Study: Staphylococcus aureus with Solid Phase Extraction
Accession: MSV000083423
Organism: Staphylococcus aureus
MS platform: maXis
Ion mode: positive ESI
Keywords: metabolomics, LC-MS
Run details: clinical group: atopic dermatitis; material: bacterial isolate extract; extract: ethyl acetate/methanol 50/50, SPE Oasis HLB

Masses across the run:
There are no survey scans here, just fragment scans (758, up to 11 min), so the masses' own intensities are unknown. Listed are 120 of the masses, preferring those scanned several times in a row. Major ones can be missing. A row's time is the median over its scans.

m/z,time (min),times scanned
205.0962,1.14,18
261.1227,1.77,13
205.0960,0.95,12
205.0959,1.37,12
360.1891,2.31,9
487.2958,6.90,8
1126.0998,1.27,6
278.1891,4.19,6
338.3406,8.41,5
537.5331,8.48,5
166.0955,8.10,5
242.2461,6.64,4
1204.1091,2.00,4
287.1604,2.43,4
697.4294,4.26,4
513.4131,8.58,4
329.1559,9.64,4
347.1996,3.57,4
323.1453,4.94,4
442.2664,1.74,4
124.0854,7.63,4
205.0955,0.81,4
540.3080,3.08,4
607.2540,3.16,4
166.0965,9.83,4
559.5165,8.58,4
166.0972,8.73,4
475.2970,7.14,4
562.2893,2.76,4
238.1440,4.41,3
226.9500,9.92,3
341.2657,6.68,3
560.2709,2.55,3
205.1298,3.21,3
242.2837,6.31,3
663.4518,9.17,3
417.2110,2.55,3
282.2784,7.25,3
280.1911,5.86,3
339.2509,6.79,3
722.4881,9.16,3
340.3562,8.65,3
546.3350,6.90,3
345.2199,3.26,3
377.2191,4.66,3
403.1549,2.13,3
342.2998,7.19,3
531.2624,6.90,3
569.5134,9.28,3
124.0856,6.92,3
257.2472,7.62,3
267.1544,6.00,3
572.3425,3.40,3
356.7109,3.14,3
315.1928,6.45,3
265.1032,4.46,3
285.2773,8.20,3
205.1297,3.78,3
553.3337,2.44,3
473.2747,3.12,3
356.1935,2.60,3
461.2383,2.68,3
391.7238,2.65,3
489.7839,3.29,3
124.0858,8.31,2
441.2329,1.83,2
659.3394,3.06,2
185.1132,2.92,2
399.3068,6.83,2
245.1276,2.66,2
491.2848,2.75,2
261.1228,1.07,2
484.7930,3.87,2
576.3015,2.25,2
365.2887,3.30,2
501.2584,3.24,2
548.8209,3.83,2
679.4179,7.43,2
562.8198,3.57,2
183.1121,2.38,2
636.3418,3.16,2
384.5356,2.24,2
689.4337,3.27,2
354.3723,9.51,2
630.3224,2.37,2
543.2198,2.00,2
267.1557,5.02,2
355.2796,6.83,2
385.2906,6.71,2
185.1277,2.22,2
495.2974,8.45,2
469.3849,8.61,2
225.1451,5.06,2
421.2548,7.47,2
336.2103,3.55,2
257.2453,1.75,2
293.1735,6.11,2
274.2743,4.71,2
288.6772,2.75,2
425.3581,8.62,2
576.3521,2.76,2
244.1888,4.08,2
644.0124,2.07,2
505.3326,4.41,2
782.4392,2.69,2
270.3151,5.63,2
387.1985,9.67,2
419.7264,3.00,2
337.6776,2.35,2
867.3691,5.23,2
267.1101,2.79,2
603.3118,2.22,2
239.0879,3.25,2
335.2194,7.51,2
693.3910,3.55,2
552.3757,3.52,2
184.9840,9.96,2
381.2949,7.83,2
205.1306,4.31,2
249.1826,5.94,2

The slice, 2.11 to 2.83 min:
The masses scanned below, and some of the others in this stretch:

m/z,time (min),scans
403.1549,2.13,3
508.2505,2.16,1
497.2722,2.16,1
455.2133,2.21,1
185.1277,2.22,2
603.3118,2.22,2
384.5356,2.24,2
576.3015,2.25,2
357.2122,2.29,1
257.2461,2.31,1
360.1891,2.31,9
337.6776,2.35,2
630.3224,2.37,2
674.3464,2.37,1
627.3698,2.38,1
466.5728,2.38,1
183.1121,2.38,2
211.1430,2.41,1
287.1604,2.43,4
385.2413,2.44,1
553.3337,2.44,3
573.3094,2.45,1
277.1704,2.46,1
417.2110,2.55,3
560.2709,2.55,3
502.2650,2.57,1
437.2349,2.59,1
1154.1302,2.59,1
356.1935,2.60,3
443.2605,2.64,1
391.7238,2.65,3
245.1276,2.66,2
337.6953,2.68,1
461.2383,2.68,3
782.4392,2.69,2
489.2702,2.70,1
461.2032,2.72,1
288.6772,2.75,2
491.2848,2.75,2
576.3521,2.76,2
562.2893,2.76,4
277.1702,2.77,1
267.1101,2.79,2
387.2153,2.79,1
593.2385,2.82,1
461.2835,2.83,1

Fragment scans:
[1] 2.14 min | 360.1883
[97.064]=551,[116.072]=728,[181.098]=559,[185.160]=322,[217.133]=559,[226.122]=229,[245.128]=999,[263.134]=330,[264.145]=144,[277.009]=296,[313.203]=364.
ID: Ion formula probably C19H26N3O4+.
Ranked candidates for C19H25N3O4 [M+H]+:
- 46% Pro-Phe-Pro, O=C(NC(Cc1ccccc1)C(=O)N1CCCC1C(=O)O)C1CCCN1
- 54% something else
Annotated peaks:
- 97.064 C6H9O+
- 181.098 C9H13N2O2+
- 217.133 C13H17N2O+
- 226.122 C15H16NO+
- 245.128 C14H17N2O2+

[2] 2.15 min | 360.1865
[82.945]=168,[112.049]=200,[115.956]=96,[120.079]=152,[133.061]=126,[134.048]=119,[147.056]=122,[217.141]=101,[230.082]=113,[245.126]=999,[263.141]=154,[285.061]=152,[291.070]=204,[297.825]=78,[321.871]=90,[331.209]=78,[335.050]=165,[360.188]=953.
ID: [M+H]+ of C19H25N3O4; a weak lead is Pro-Phe-Pro, O=C(NC(Cc1ccccc1)C(=O)N1CCCC1C(=O)O)C1CCCN1 or something close to it. Likely class: Polypeptides. A better scan would help confirm this.
Annotated peaks:
- 112.049 C4H6N3O+
- 120.079 C8H10N+
- 133.061 C4H9N2O3+
- 147.056 C8H7N2O+
- 230.082 C13H12NO3+
- 245.126 C14H17N2O2+
- 360.188 precursor

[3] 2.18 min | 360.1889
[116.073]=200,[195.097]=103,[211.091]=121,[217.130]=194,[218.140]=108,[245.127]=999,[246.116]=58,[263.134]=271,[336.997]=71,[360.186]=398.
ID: [M+H]+ of C19H25N3O4; a weak lead is Pro-Phe-Pro, O=C(NC(Cc1ccccc1)C(=O)N1CCCC1C(=O)O)C1CCCN1 or something close to it. Likely class: Polypeptides.
Annotated peaks:
- 218.140 C10H20NO4+
- 245.127 C14H17N2O2+

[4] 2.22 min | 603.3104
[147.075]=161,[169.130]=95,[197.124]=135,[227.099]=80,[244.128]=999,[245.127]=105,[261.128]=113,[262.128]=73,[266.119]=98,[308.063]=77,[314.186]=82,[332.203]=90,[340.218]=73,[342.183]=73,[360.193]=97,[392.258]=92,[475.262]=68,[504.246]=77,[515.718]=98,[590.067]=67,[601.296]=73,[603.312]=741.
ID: Ion C29H43N6O8+, likely [M+H]+ of C29H42N6O8; structure open.
Ranked candidates for C29H42N6O8 [M+H]+:
- 43% CC(C)C(N)C(=O)N1CCCC1C(=O)NC(Cc1ccc(O)cc1)C(=O)N1CCCC1C(=O)NC(CCC(N)=O)C(=O)O
- 3% CC(C)C(NC(=O)C1CCCN1)C(=O)NC(Cc1ccc(O)cc1)C(=O)NC(CCC(N)=O)C(=O)N1CCCC1C(=O)O (in silico)
- 54% something else
Annotated peaks:
- 197.124 C5H17N4O4+
- 244.128 C10H18N3O4+
- 245.127 C14H17N2O2+
- 266.119 C17H16NO2+
- 392.258 C26H34NO2+
- 475.262 C23H35N6O5+
- 504.246 C24H34N5O7+
- 603.312 precursor

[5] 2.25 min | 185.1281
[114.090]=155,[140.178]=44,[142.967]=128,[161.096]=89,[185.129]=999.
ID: Ion formula probably C9H17N2O2+.

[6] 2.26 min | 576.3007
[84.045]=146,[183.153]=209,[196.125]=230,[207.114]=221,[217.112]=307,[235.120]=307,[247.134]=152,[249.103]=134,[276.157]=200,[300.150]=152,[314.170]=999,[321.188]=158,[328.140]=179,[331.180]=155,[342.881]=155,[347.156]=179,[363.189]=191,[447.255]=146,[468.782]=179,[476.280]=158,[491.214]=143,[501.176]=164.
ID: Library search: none. No formula scored well. Neutral losses: C5H7NO3 to 447.255. By mass alone: 84.045 C4H6NO+.

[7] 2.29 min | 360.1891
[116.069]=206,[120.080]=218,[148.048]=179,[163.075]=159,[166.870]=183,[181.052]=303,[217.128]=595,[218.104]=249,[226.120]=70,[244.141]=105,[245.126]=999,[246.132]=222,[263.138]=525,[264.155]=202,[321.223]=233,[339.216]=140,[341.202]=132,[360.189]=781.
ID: [M+H]+ of C19H25N3O4; a weak lead is Pro-Phe-Pro, O=C(NC(Cc1ccccc1)C(=O)N1CCCC1C(=O)O)C1CCCN1 or something close to it. Likely class: Polypeptides.
Annotated peaks:
- 116.069 C5H10NO2+
- 120.080 C8H10N+
- 148.048 C7H6N3O+
- 163.075 C10H11O2+
- 245.126 C14H17N2O2+
- 263.138 C14H19N2O3+
- 360.189 precursor

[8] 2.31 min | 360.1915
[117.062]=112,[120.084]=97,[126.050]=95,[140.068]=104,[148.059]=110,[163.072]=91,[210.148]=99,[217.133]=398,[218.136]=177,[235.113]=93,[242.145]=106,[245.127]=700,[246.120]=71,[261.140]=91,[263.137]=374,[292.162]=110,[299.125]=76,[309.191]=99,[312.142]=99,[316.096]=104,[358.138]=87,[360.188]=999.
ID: [M+H]+ of C19H25N3O4; a weak lead is Pro-Phe-Pro, O=C(NC(Cc1ccccc1)C(=O)N1CCCC1C(=O)O)C1CCCN1 or something close to it. Likely class: Polypeptides. A better scan would help confirm this.
Annotated peaks:
- 148.059 C5H10NO4+
- 163.072 C5H11N2O4+
- 210.148 C12H20NO2+
- 217.133 C13H17N2O+
- 235.113 C17H15O+
- 245.127 C14H17N2O2+
- 246.120 C13H16N3O2+
- 261.140 C18H17N2+
- 263.137 C14H19N2O3+
- 292.162 C15H22N3O3+
- 299.125 C18H19O4+
- 360.188 precursor

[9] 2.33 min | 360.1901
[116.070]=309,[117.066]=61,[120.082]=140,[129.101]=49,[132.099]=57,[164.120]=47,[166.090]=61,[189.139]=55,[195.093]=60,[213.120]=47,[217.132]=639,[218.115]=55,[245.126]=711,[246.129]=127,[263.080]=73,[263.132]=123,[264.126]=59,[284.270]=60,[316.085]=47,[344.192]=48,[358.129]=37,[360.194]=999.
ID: [M+H]+ of C19H25N3O4; a weak lead is Pro-Phe-Pro, O=C(NC(Cc1ccccc1)C(=O)N1CCCC1C(=O)O)C1CCCN1 or something close to it. Likely class: Polypeptides.
Annotated peaks:
- 116.070 C5H10NO2+
- 117.066 C4H9N2O2+
- 120.082 C8H10N+
- 129.101 C6H13N2O+
- 189.139 C12H17N2+
- 195.093 C13H11N2+
- 217.132 C13H17N2O+
- 218.115 C13H16NO2+
- 245.126 C14H17N2O2+
- 360.194 precursor

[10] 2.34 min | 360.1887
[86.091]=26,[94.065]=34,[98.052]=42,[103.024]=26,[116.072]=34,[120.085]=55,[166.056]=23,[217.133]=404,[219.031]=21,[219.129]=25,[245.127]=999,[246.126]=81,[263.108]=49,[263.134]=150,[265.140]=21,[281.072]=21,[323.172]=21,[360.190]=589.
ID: [M+H]+ of C19H25N3O4; a weak lead is Pro-Phe-Pro, O=C(NC(Cc1ccccc1)C(=O)N1CCCC1C(=O)O)C1CCCN1 or something close to it. Likely class: Polypeptides.
Annotated peaks:
- 217.133 C13H17N2O+
- 245.127 C14H17N2O2+
- 246.126 C18H16N+
- 263.108 C18H15O2+

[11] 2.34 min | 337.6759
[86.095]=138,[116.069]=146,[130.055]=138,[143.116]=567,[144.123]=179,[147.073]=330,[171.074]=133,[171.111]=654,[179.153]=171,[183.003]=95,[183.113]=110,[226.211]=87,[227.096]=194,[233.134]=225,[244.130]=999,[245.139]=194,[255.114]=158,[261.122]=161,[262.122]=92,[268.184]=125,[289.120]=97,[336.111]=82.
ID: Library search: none. No formula scored well. By mass alone: 116.069 C5H10NO2+, 86.095 C5H12N+.

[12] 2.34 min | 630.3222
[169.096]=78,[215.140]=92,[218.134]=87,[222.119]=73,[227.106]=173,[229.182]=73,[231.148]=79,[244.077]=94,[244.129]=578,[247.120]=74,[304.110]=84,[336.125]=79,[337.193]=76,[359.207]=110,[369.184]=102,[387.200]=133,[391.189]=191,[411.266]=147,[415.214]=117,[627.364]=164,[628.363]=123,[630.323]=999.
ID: Ion C30H44N7O8+, likely [M+H]+ of C30H43N7O8; structure open. A better scan would help confirm this.
Ranked candidates for C30H43N7O8 [M+H]+:
- 17% NCCCCC(NC(=O)C1CCC(=O)N1)C(=O)NC(Cc1ccccc1)C(=O)N1CCCC1C(=O)NC(CCC(N)=O)C(=O)O (in silico)
- 83% something else
Annotated peaks:
- 169.096 C8H13N2O2+
- 222.119 C6H16N5O4+
- 227.106 C15H15O2+
- 231.148 C14H19N2O+
- 369.184 C15H25N6O5+
- 630.323 precursor

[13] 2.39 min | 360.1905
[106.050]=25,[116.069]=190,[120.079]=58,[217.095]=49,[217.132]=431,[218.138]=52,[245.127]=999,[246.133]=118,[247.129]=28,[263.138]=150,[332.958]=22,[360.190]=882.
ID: [M+H]+ of C19H25N3O4; probably Pro-Phe-Pro, O=C(NC(Cc1ccccc1)C(=O)N1CCCC1C(=O)O)C1CCCN1 or a near isomer. Likely class: Polypeptides.
Annotated peaks:
- 116.069 C5H10NO2+
- 120.079 C8H10N+
- 217.095 C12H13N2O2+
- 217.132 C13H17N2O+
- 245.127 C14H17N2O2+
- 263.138 C14H19N2O3+
- 360.190 precursor

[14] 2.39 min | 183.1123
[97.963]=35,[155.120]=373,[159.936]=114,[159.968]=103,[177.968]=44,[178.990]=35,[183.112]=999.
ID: The ion is C9H15N2O2+. A better scan would help confirm this.

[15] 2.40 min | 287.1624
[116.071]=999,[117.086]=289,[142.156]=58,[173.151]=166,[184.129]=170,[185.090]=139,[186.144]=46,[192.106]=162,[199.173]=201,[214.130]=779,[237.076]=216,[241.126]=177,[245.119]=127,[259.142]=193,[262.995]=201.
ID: Ion formula probably C13H23N2O5+. A better scan would help confirm this.
Annotated peaks:
- 116.071 C5H10NO2+
- 173.151 C10H21O2+
- 185.090 C8H13N2O3+

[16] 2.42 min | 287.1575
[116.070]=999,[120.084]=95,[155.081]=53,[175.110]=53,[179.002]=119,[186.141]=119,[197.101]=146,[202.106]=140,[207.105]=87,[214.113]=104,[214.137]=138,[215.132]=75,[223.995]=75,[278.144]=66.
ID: Ion formula probably C13H23N2O5+. A better scan would help confirm this.
Annotated peaks:
- 116.070 C5H10NO2+
- 155.081 C7H11N2O2+
- 175.110 C12H15O+
- 202.106 C9H16NO4+

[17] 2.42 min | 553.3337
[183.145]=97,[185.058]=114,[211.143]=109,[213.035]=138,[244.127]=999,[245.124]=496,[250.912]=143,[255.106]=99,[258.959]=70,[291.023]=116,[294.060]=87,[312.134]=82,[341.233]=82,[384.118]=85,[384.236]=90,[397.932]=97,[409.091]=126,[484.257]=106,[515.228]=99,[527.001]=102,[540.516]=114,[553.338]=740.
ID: Ion C26H45N6O7+, likely [M+H]+ of C26H44N6O7; structure open. A better scan would help confirm this.
Ranked candidates for C26H44N6O7 [M+H]+:
- 24% CC(C)CC(N)C(=O)N1CCCC1C(=O)NC(C(=O)N1CCCC1C(=O)NC(CCC(N)=O)C(=O)O)C(C)C
- 76% something else
Annotated peaks:
- 211.143 C11H19N2O2+
- 245.124 C9H17N4O4+
- 384.236 C20H34NO6+
- 553.338 precursor

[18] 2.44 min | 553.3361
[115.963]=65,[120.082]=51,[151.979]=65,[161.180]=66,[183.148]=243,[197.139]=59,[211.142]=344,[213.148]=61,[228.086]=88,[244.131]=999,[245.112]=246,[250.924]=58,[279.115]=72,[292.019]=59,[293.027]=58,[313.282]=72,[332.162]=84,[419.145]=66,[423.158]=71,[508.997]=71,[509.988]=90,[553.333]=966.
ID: Ion formula probably C26H45N6O7+. A better scan would help confirm this.
Ranked candidates for C26H44N6O7 [M+H]+:
- 24% CC(C)CC(N)C(=O)N1CCCC1C(=O)NC(C(=O)N1CCCC1C(=O)NC(CCC(N)=O)C(=O)O)C(C)C
- 76% something else
Annotated peaks:
- 120.082 C8H10N+
- 183.148 C10H19N2O+
- 197.139 C9H17N4O+
- 292.019 C11H6N3O7+
- 313.282 C18H37N2O2+
- 332.162 C17H22N3O4+
- 553.333 precursor

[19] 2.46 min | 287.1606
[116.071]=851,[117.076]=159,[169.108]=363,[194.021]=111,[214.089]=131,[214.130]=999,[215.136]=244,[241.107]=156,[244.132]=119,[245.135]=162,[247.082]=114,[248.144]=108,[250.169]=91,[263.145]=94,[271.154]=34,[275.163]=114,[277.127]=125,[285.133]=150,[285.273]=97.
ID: Ion C13H23N2O5+, likely [M+H]+ of C13H22N2O5; structure open. A better scan would help confirm this.
Annotated peaks:
- 116.071 C5H10NO2+
- 241.107 C12H17O5+
- 245.135 C12H21O5+

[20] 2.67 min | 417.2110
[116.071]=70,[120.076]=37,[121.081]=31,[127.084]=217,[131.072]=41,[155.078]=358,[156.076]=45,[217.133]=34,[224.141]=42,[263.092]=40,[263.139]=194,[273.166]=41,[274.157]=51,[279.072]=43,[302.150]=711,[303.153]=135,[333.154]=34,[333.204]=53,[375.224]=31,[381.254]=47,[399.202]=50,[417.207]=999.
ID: Ion C21H29N4O5+, likely [M+H]+ of C21H28N4O5; structure open. Likely class: Polypeptides.
Ranked candidates for C21H28N4O5 [M+H]+:
- 16% NCC(=O)N1CCCC1C(=O)NC(Cc1ccccc1)C(=O)N1CCCC1C(=O)O (in silico)
- 84% something else
Annotated peaks:
- 116.071 C5H10NO2+
- 120.076 C3H10N3O2+
- 156.076 C6H10N3O2+
- 217.133 C13H17N2O+
- 263.092 C14H15O5+
- 273.166 C14H25O5+
- 279.072 C11H11N4O5+
- 302.150 C16H20N3O3+
- 333.154 C16H21N4O4+
- 399.202 C21H27N4O4+
- 417.207 precursor

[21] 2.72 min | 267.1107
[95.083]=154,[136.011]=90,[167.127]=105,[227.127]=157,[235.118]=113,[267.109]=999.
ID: Ion formula probably C16H15N2O2+. A better scan would help confirm this.

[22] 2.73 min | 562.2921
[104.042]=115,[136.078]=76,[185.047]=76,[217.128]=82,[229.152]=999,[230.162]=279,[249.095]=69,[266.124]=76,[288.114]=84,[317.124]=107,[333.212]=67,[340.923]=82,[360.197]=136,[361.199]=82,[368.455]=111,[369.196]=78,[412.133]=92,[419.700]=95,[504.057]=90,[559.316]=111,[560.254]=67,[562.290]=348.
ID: Ion C24H44N5O8S+, likely [M+H]+ of C24H43N5O8S; structure open. A better scan would help confirm this.
Annotated peaks:
- 136.078 C5H14NOS+
- 217.128 C8H17N4O3+
- 562.290 precursor

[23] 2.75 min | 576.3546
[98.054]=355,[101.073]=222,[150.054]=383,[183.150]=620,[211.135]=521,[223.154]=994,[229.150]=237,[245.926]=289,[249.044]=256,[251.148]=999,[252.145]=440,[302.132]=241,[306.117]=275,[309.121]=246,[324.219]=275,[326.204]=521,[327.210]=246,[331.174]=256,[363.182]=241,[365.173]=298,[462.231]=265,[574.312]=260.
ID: Ion C28H46N7O6+, likely [M+H]+ of C28H45N7O6; structure open. Likely class: Polypeptides. A better scan would help confirm this.
Annotated peaks:
- 150.054 C8H8NO2+
- 183.150 C10H19N2O+
- 363.182 C20H27O6+
- 365.173 C18H25N2O6+
- 462.231 C22H32N5O6+

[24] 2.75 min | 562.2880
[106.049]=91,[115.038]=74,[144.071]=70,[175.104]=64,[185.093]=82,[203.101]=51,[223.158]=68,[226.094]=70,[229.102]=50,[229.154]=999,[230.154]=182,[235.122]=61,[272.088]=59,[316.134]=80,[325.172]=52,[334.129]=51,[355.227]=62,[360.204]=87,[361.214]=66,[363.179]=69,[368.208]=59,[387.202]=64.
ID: Ion C24H44N5O8S+, likely [M+H]+ of C24H43N5O8S; structure open. A better scan would help confirm this.
Annotated peaks:
- 106.049 C3H8NO3+
- 115.038 C5H7O3+
- 185.093 C8H13N2O3+
- 203.101 C8H15N2O4+
- 223.158 C8H23N4OS+
- 229.154 C11H21N2O3+
- 316.134 C13H22N3O4S+

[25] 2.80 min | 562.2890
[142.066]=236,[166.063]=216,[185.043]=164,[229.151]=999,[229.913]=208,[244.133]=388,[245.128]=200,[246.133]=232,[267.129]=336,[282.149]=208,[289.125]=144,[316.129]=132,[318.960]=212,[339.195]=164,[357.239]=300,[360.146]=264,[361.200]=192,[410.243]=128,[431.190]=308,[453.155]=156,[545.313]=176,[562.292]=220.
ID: Ion C24H44N5O8S+, likely [M+H]+ of C24H43N5O8S; structure open. A better scan would help confirm this.
Annotated peaks:
- 142.066 C10H8N+
- 431.190 C18H31N4O6S+
- 562.292 precursor

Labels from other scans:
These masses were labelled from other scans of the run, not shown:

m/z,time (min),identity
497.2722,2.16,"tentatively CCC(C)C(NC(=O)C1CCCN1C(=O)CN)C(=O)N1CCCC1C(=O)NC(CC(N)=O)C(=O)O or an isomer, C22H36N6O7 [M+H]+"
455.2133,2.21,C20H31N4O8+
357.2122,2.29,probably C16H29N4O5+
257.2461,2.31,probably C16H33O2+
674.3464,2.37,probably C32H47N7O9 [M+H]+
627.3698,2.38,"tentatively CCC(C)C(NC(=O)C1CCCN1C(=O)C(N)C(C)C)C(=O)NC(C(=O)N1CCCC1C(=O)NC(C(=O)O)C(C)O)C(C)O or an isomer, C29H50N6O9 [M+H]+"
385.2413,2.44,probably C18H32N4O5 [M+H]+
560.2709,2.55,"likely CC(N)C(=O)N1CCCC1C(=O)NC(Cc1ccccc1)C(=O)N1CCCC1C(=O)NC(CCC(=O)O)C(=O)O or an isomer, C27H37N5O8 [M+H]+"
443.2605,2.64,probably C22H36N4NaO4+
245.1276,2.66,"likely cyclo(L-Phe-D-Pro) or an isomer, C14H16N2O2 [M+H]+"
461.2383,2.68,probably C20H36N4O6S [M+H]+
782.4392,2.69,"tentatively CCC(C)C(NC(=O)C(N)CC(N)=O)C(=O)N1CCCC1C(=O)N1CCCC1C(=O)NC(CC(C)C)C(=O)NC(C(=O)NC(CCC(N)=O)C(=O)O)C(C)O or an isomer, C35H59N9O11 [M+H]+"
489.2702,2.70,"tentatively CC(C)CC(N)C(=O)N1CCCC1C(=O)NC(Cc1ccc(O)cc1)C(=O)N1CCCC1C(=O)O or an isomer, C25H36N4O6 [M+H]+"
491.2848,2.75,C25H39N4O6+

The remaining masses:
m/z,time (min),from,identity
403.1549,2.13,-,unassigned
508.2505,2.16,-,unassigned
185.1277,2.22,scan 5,tentatively C9H17N2O2+
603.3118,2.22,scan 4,probably C29H42N6O8 [M+H]+
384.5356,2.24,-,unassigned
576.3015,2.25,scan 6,unassigned
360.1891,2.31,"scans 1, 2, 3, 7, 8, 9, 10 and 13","likely Pro-Phe-Pro or an isomer, C19H25N3O4 [M+H]+"
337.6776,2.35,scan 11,unassigned
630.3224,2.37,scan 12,probably C30H43N7O8 [M+H]+
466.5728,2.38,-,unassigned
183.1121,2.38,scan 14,probably C9H15N2O2+
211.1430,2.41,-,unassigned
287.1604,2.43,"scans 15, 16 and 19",probably C13H22N2O5 [M+H]+
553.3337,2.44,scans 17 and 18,probably C26H44N6O7 [M+H]+
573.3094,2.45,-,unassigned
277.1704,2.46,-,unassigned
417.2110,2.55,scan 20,probably C21H28N4O5 [M+H]+
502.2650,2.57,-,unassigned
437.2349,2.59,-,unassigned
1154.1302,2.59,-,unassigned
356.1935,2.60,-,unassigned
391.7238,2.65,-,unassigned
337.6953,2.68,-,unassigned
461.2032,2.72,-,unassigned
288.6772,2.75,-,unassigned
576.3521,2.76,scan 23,probably C28H45N7O6 [M+H]+
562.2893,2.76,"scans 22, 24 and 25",probably C24H43N5O8S [M+H]+
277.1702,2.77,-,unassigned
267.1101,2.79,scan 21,tentatively C16H15N2O2+
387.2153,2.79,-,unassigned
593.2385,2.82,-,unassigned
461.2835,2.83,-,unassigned